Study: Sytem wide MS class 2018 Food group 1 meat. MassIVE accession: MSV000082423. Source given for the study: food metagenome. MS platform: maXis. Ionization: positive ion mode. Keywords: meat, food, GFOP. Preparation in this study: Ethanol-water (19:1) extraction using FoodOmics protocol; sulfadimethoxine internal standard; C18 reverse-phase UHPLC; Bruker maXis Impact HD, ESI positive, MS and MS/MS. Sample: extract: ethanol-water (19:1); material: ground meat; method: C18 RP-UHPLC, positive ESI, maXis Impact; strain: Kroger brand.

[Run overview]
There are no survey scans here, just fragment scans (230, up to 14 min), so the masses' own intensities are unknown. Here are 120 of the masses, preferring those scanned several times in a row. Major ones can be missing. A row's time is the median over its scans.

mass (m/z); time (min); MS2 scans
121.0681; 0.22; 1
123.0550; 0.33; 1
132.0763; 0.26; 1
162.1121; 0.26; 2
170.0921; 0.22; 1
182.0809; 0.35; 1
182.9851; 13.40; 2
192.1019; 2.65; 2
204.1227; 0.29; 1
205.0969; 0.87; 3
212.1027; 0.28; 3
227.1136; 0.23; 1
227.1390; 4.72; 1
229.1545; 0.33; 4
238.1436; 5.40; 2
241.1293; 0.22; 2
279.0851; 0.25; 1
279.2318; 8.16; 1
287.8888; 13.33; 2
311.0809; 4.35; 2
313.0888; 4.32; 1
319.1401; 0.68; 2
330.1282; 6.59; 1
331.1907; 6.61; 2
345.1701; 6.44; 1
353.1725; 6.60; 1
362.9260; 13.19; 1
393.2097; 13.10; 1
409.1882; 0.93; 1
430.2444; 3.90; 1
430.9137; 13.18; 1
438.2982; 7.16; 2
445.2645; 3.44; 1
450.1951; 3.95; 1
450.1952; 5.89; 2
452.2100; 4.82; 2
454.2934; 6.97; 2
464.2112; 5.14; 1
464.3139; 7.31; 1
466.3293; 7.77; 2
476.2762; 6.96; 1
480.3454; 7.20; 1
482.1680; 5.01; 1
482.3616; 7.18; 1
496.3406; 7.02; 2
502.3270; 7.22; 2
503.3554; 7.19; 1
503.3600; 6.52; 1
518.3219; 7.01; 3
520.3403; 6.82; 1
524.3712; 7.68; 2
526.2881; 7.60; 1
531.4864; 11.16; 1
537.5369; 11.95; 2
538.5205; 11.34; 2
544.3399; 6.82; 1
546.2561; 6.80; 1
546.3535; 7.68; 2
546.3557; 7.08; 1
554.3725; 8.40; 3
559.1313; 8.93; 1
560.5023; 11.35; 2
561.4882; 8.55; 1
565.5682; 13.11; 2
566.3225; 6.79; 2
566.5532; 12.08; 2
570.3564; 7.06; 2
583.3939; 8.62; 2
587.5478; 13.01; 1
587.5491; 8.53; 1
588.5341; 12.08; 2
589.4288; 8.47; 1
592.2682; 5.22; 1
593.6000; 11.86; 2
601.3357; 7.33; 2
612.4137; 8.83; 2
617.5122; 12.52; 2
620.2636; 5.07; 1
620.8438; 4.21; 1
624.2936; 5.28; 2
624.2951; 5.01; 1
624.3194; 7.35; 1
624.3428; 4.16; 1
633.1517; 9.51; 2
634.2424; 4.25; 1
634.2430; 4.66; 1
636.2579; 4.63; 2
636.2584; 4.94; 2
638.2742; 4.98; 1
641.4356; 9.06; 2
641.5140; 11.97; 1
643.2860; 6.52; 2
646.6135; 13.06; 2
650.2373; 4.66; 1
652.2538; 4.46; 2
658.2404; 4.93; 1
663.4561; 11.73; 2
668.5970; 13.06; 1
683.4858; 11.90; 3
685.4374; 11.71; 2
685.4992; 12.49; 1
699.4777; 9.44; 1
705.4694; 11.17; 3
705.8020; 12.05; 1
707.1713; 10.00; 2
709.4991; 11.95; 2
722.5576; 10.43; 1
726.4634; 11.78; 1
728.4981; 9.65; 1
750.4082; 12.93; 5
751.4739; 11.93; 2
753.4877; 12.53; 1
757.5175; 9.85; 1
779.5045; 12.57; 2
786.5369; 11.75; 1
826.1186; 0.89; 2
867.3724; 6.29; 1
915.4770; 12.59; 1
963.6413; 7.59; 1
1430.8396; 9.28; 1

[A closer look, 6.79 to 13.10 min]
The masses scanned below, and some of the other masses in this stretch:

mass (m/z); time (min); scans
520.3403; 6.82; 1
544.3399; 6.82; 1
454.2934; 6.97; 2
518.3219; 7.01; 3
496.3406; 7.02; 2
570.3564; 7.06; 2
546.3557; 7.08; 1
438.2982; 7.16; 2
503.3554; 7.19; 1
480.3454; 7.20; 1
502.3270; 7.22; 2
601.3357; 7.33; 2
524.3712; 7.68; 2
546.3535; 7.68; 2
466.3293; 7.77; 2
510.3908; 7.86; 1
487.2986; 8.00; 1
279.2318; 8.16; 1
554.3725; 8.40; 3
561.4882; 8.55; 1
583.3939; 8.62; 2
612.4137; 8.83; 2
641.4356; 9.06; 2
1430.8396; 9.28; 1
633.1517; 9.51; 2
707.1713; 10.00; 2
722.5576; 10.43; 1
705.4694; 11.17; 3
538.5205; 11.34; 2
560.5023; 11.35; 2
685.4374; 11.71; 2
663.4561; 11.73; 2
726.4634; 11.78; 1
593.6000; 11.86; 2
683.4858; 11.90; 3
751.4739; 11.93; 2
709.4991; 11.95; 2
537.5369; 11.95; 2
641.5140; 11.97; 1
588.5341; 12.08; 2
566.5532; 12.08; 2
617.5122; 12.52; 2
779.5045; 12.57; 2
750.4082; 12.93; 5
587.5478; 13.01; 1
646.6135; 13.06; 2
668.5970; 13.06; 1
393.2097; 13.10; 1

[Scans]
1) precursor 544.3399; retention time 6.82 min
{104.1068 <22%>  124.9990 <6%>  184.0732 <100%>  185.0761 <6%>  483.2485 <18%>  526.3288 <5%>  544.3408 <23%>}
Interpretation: Probably LPC 20:4, C28H50NO7P, as [M+H]+.
Peaks: m/z 544.3408 precursor | m/z 526.3288 C28H49NO6P+ (loss of H2O) | m/z 184.0732 C5H15NO4P+ | m/z 124.9990 C2H6O4P+ | m/z 104.1068 C5H14NO+

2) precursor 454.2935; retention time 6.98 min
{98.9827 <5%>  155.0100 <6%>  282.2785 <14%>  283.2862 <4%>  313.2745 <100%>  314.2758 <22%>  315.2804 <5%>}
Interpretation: LPE 16:0, C21H44NO7P, [M+H]+; lysophosphatidylethanolamine by its class-specific fragments.
Peaks: m/z 313.2745 C19H37O3+ | m/z 282.2785 C18H36NO+ | m/z 155.0100 C3H8O5P+

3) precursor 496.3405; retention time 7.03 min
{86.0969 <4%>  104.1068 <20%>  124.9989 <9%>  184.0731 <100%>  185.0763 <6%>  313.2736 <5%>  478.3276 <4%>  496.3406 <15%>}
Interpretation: lysophosphatidylcholine; LPC 16:0; C24H50NO7P; [M+H]+.
Peaks: m/z 496.3406 precursor | m/z 478.3276 C24H49NO6P+ (loss of H2O) | m/z 313.2736 C19H37O3+ | m/z 184.0731 C5H15NO4P+ | m/z 124.9989 C2H6O4P+ | m/z 104.1068 C5H14NO+ | m/z 86.0969 C5H12N+

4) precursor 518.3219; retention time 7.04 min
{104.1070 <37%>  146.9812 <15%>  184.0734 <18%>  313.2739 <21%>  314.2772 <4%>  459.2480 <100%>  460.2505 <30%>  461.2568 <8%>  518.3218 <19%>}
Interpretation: Appears at about the same time as scan 3, and together they fit one molecule, C24H50NO7P, as [M+H]+ there and [M+Na]+ here. Lipid LPC 16:0 (C24H50NO7P, [M+Na]+); chains and positions are not fixed.
Peaks: m/z 518.3218 precursor | m/z 459.2480 C21H41NaO7P+ (loss of C3H9N) | m/z 313.2739 C19H37O3+ | m/z 146.9812 C2H5NaO4P+ | m/z 104.1070 C5H14NO+

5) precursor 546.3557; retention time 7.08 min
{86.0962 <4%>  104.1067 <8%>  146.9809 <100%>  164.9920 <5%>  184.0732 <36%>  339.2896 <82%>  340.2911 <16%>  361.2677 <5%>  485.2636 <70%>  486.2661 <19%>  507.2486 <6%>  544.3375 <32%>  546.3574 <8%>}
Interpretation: Composition C28H53NO7P+; not identified further.

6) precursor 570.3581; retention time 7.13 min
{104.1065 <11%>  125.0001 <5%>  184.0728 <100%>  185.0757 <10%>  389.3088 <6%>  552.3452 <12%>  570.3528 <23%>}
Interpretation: [M+H]+ of LPC 22:5, C30H52NO7P (rule-based lipid annotation). The chain is known only by its carbons and double bonds.
Peaks: m/z 570.3528 precursor | m/z 552.3452 C30H51NO6P+ (loss of H2O) | m/z 184.0728 C5H15NO4P+ | m/z 125.0001 C2H6O4P+ | m/z 104.1065 C5H14NO+

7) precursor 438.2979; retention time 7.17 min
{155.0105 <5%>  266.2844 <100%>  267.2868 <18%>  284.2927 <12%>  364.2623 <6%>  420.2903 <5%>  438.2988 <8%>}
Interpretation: C21H44NO6P, [M+H]+: LPE O-16:1 or an isomer (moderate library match).
Peaks: m/z 438.2988 precursor | m/z 364.2623 C18H39NO4P+ (loss of C3H6O2) | m/z 284.2927 C18H38NO+ | m/z 266.2844 C18H36N+ | m/z 155.0105 C3H8O5P+

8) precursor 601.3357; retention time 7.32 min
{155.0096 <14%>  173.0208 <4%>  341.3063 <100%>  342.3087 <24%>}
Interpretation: Probably LPI 18:0, C27H53O12P, as [M+H]+.
Peaks: m/z 341.3063 C21H41O3+ | m/z 173.0208 C3H10O6P+ | m/z 155.0096 C3H8O5P+

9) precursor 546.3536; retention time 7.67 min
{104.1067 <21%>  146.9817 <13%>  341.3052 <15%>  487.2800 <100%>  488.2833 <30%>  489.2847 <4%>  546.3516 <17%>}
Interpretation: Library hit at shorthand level: LPC 18:0 | C26H54NO7P | [M+Na]+.
Peaks: m/z 546.3516 precursor | m/z 487.2800 C23H45NaO7P+ (loss of C3H9N) | m/z 341.3052 C21H41O3+ | m/z 146.9817 C2H5NaO4P+ | m/z 104.1067 C5H14NO+

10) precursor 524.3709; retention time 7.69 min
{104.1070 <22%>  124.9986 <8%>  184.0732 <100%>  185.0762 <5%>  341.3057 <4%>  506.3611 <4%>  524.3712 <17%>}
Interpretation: Elutes with scan 9, and together they fit one molecule, C26H54NO7P, as [M+Na]+ there and [M+H]+ here. lysophosphatidylcholine; LPC 18:0; C26H54NO7P; [M+H]+.
Peaks: m/z 524.3712 precursor | m/z 506.3611 C26H53NO6P+ (loss of H2O) | m/z 341.3057 C21H41O3+ | m/z 184.0732 C5H15NO4P+ | m/z 124.9986 C2H6O4P+ | m/z 104.1070 C5H14NO+

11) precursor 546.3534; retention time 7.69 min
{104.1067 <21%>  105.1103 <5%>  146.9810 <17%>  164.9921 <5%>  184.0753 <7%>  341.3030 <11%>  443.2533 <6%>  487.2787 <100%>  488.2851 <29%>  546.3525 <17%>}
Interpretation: Lipid LPC 18:0 (C26H54NO7P, [M+Na]+), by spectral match.
Peaks: m/z 546.3525 precursor | m/z 487.2787 C23H45NaO7P+ (loss of C3H9N) | m/z 443.2533 C21H41NaO6P+ | m/z 341.3030 C21H41O3+ | m/z 184.0753 C12H10NO+ | m/z 146.9810 C2H5NaO4P+ | m/z 104.1067 C5H14NO+

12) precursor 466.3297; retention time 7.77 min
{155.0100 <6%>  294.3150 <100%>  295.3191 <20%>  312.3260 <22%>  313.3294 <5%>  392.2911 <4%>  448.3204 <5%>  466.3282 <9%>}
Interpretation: C23H49NO6P+; most likely C23H48NO6P as [M+H]+. No structure assigned.
Structure candidates for C23H48NO6P [M+H]+, most likely first: CCCCCCCCC=CCCCCCCCCNCCOP(=O)(O)OCC(O)CO (in silico) 0.09 | not listed 0.91
Peaks: m/z 466.3282 precursor | m/z 448.3204 C23H47NO5P+ (loss of H2O) | m/z 392.2911 C20H43NO4P+ (loss of C3H6O2) | m/z 312.3260 C20H42NO+ | m/z 294.3150 C20H40N+ | m/z 155.0100 C3H8O5P+

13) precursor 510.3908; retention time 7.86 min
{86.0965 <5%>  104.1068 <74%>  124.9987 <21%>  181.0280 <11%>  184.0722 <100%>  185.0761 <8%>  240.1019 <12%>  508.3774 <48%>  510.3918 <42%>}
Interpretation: C26H57NO6P+; most likely C26H56NO6P as [M+H]+. No structure assigned.
Peaks: m/z 510.3918 precursor | m/z 184.0722 C5H15NO4P+ | m/z 124.9987 C2H6O4P+ | m/z 104.1068 C5H14NO+ | m/z 86.0965 C5H12N+

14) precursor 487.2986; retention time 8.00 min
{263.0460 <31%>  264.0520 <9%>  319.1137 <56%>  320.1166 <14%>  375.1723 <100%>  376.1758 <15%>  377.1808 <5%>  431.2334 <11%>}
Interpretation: [M+H]+ of C29H43O4P; best candidate, uncertain: CC(C)(C)c1cc2c(c(C(C)(C)C)c1)OP(=O)(O)Oc1c(cc(C(C)(C)C)cc1C(C)(C)C)C2.
Structure candidates for C29H43O4P [M+H]+, most likely first: CC(C)(C)c1cc2c(c(C(C)(C)C)c1)OP(=O)(O)Oc1c(cc(C(C)(C)C)cc1C(C)(C)C)C2 0.53 | CC(C)(C)c1ccc2c(C(C)(C)C)c1Cc1c(C(C)(C)C)ccc(c1C(C)(C)C)OP(=O)(O)O2 0.04 | COP1(=O)Oc2c(cc(C(C)(C)C)cc2C(C)(C)C)-c2cc(C(C)(C)C)cc(C(C)(C)C)c2O1 0.04 | CC(C)(C)c1cc2c(c(C(C)(C)C)c1)Cc1c(cc(C(C)(C)C)cc1C(C)(C)C)OP(=O)(O)O2 0.04 | not listed 0.35
Peaks: m/z 431.2334 C25H36O4P+ (loss of C4H8) | m/z 375.1723 C21H28O4P+ | m/z 263.0460 C13H12O4P+

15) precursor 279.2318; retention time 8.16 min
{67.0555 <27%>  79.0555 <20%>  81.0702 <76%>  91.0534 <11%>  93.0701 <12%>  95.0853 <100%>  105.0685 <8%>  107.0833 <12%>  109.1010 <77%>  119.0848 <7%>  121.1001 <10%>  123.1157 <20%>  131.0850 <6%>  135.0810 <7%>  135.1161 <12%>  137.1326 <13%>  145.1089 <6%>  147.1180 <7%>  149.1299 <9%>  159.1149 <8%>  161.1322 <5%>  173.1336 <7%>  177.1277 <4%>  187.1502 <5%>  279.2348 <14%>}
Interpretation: Probably FA 18:3, C18H30O2, as [M+H]+.
Peaks: m/z 177.1277 C12H17O+ | m/z 161.1322 C12H17+ | m/z 137.1326 C10H17+ | m/z 135.1161 C10H15+ | m/z 135.0810 C9H11O+ | m/z 131.0850 C10H11+ | m/z 123.1157 C9H15+ | m/z 121.1001 C9H13+ | m/z 119.0848 C9H11+ | m/z 109.1010 C8H13+ | m/z 95.0853 C7H11+ | m/z 93.0701 C7H9+ | m/z 91.0534 C7H7+ | m/z 81.0702 C6H9+

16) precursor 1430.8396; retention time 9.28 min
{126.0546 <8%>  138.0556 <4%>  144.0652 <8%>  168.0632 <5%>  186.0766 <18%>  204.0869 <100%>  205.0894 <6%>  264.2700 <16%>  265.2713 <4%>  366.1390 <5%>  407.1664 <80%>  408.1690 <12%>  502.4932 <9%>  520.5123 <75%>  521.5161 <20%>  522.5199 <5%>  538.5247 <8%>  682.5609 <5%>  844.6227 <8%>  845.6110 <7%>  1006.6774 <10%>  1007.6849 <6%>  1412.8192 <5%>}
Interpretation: C68H124N3O28+; most likely C68H123N3O28 as [M+H]+. No structure assigned. Class: Sphingolipids.
Structure candidates for C68H123N3O28 [M+H]+, most likely first: Forssman d18:1/16:0, CCCCCCCCCCCCCC=CC(O)C(COC1OC(CO)C(OC2OC(CO)C(OC3OC(CO)C(O)C(OC4OC(CO)C(O)C(OC5OC(CO)C(O)C(O)C5NC(C)=O)C4NC(C)=O)C3O)C(O)C2O)C(O)C1O)NC(=O)CCCCCCCCCCCCCCC 0.19 | i-Forssman d18:1/16:0, CCCCCCCCCCCCCC=CC(O)C(COC1OC(CO)C(OC2OC(CO)C(O)C(OC3OC(CO)C(O)C(OC4OC(CO)C(O)C(OC5OC(CO)C(O)C(O)C5NC(C)=O)C4NC(C)=O)C3O)C2O)C(O)C1O)NC(=O)CCCCCCCCCCCCCCC 0.17 | CCCCCCCCCCCCCC=CC(O)C(COC1OC(CO)C(OC2OC(CO)C(OC3OC(CO)C(O)C(OC4OC(COC5OC(CO)C(O)C(O)C5NC(C)=O)C(O)C(O)C4NC(C)=O)C3O)C(O)C2O)C(O)C1O)NC(=O)CCCCCCCCCCCCCCC 0.04 | not listed 0.60
Peaks: m/z 1412.8192 C68H122N3O27+ (loss of H2O) | m/z 502.4932 C29H64N3O3+ | m/z 407.1664 C16H27N2O10+ | m/z 366.1390 C14H24NO10+ | m/z 204.0869 C8H14NO5+ | m/z 186.0766 C8H12NO4+ | m/z 144.0652 C6H10NO3+ | m/z 138.0556 C7H8NO2+ | m/z 126.0546 C6H8NO2+

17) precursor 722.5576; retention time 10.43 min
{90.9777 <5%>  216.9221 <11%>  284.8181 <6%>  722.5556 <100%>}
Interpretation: Best ion formula, uncertain: C42H76NO8+. This scan alone may not settle the call.

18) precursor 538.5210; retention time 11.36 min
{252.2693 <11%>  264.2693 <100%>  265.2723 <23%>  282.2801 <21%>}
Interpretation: The fragments point to ceramide: Cer 18:1;O2/16:0, C34H67NO3, [M+H]+. Double-bond positions are not determined.
Peaks: m/z 282.2801 C18H36NO+ | m/z 264.2693 C18H34N+ | m/z 252.2693 C17H34N+

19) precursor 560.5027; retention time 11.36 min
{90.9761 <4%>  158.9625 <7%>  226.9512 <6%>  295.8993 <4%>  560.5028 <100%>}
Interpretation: Elutes with scan 18, and together they fit one molecule, C34H67NO3, as [M+H]+ there and [M+Na]+ here. That would make the ion C34H67NNaO3+.

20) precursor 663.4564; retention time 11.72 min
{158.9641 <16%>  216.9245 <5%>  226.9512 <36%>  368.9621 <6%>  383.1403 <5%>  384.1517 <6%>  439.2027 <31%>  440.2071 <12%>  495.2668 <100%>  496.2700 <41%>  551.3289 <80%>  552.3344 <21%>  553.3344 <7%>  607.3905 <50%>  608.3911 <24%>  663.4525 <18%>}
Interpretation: Level 2: Tris(2,4-di-tert-butylphenyl)phosphate | C42H63O4P | [M+H]+ | c1c(C(C)(C)C)ccc(OP(=O)(Oc2ccc(C(C)(C)C)cc2C(C)(C)C)Oc2ccc(C(C)(C)C)cc2C(C)(C)C)c1C(C)(C)C.
Peaks: m/z 663.4525 precursor | m/z 607.3905 C38H56O4P+ (loss of C4H8) | m/z 551.3289 C34H48O4P+ | m/z 495.2668 C30H40O4P+ | m/z 439.2027 C26H32O4P+ | m/z 383.1403 C22H24O4P+

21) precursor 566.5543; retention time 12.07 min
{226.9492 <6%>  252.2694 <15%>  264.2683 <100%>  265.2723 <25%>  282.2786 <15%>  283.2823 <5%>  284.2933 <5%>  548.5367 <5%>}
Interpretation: Cer 18:1;O2/18:0, C36H71NO3, [M+H]+; ceramide by its class-specific fragments. Double-bond positions are not determined.
Peaks: m/z 548.5367 C36H70NO2+ (loss of H2O) | m/z 284.2933 C18H38NO+ | m/z 282.2786 C18H36NO+ | m/z 264.2683 C18H34N+ | m/z 252.2694 C17H34N+

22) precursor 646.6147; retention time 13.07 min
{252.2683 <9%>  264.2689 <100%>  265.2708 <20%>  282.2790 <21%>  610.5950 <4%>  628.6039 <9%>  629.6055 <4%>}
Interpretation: Cer 18:1;O2/24:2, C42H79NO3, [M+H]+; ceramide by its class-specific fragments.
Peaks: m/z 628.6039 C42H78NO2+ (loss of H2O) | m/z 282.2790 C18H36NO+ | m/z 264.2689 C18H34N+ | m/z 252.2683 C17H34N+

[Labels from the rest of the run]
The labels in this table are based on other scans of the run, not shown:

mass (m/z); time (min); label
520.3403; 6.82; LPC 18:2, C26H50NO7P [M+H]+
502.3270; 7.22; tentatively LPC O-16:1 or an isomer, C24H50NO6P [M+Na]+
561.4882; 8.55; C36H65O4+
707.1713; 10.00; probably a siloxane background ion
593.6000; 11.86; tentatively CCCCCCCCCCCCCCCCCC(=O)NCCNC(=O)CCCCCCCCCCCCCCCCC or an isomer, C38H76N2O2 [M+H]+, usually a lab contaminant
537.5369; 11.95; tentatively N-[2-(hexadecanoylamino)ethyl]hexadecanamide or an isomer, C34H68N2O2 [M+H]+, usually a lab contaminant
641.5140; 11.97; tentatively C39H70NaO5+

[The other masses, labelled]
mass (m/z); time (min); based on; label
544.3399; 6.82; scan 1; likely LPC 20:4, C28H50NO7P [M+H]+
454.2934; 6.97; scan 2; LPE 16:0, C21H44NO7P [M+H]+
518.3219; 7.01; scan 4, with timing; probably [M+Na]+ of the molecule that gives 496.3406 (LPC 16:0)
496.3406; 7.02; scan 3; LPC 16:0, C24H50NO7P [M+H]+
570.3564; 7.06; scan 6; LPC 22:5, C30H52NO7P [M+H]+
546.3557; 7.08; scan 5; probably C28H53NO7P+
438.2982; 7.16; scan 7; tentatively LPE O-16:1 or an isomer, C21H44NO6P [M+H]+
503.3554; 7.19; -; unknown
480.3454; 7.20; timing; probably [M+H]+ of the molecule that gives 502.3270 (tentatively LPC O-16:1 or an isomer)
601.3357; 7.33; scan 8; likely LPI 18:0, C27H53O12P [M+H]+
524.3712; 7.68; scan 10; LPC 18:0, C26H54NO7P [M+H]+
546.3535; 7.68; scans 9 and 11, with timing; probably [M+Na]+ of the molecule that gives 524.3712 (LPC 18:0)
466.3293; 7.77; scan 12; probably C23H48NO6P [M+H]+
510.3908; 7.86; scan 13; probably C26H56NO6P [M+H]+
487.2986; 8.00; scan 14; tentatively CC(C)(C)c1cc2c(c(C(C)(C)C)c1)OP(=O)(O)Oc1c(cc(C(C)(C)C)cc1C(C)(C)C)C2, C29H43O4P [M+H]+, usually a lab contaminant
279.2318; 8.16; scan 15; likely FA 18:3, C18H30O2 [M+H]+
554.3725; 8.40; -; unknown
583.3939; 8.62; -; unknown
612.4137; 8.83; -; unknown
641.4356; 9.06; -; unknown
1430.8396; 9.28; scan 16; probably C68H123N3O28 [M+H]+
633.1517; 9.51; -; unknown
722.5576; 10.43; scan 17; tentatively C42H76NO8+
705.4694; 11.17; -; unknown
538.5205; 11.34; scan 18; Cer 18:1;O2/16:0, C34H67NO3 [M+H]+
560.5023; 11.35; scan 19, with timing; probably [M+Na]+ of the molecule that gives 538.5205 (Cer 18:1;O2/16:0)
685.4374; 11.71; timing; probably [M+Na]+ of the molecule that gives 663.4561 (putatively Tris(2,4-di-tert-butylphenyl)phosphate), usually a lab contaminant
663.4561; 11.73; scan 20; putatively Tris(2,4-di-tert-butylphenyl)phosphate, C42H63O4P [M+H]+, usually a lab contaminant
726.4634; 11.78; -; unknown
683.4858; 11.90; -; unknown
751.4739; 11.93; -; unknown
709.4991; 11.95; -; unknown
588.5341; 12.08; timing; probably [M+Na]+ of the molecule that gives 566.5532 (Cer 18:1;O2/18:0)
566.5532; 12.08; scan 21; Cer 18:1;O2/18:0, C36H71NO3 [M+H]+
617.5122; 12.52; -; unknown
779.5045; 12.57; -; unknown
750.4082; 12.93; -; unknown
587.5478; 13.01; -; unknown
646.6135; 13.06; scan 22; Cer 18:1;O2/24:2, C42H79NO3 [M+H]+
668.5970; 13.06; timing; probably [M+Na]+ of the molecule that gives 646.6135 (Cer 18:1;O2/24:2)
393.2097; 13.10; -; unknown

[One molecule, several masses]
- At 7.02 min, 2 masses probably come from one molecule, LPC 16:0 (C24H50NO7P): 496.3406 [M+H]+ and 518.3219 [M+Na]+.
- At 7.22 min, 2 masses probably come from one molecule, tentatively LPC O-16:1 or an isomer (C24H50NO6P): 502.3270 [M+Na]+ and 480.3454 [M+H]+.
- At 7.68 min, 2 masses probably come from one molecule, LPC 18:0 (C26H54NO7P): 524.3712 [M+H]+ and 546.3535 [M+Na]+.
- At 11.34 min, 2 masses probably come from one molecule, Cer 18:1;O2/16:0 (C34H67NO3): 538.5205 [M+H]+ and 560.5023 [M+Na]+.
- At 11.73 min, 2 masses probably come from one molecule, putatively Tris(2,4-di-tert-butylphenyl)phosphate (C42H63O4P), usually a lab contaminant: 663.4561 [M+H]+ and 685.4374 [M+Na]+.
- At 12.08 min, 2 masses probably come from one molecule, Cer 18:1;O2/18:0 (C36H71NO3): 566.5532 [M+H]+ and 588.5341 [M+Na]+.
- At 13.06 min, 2 masses probably come from one molecule, Cer 18:1;O2/24:2 (C42H79NO3): 646.6135 [M+H]+ and 668.5970 [M+Na]+.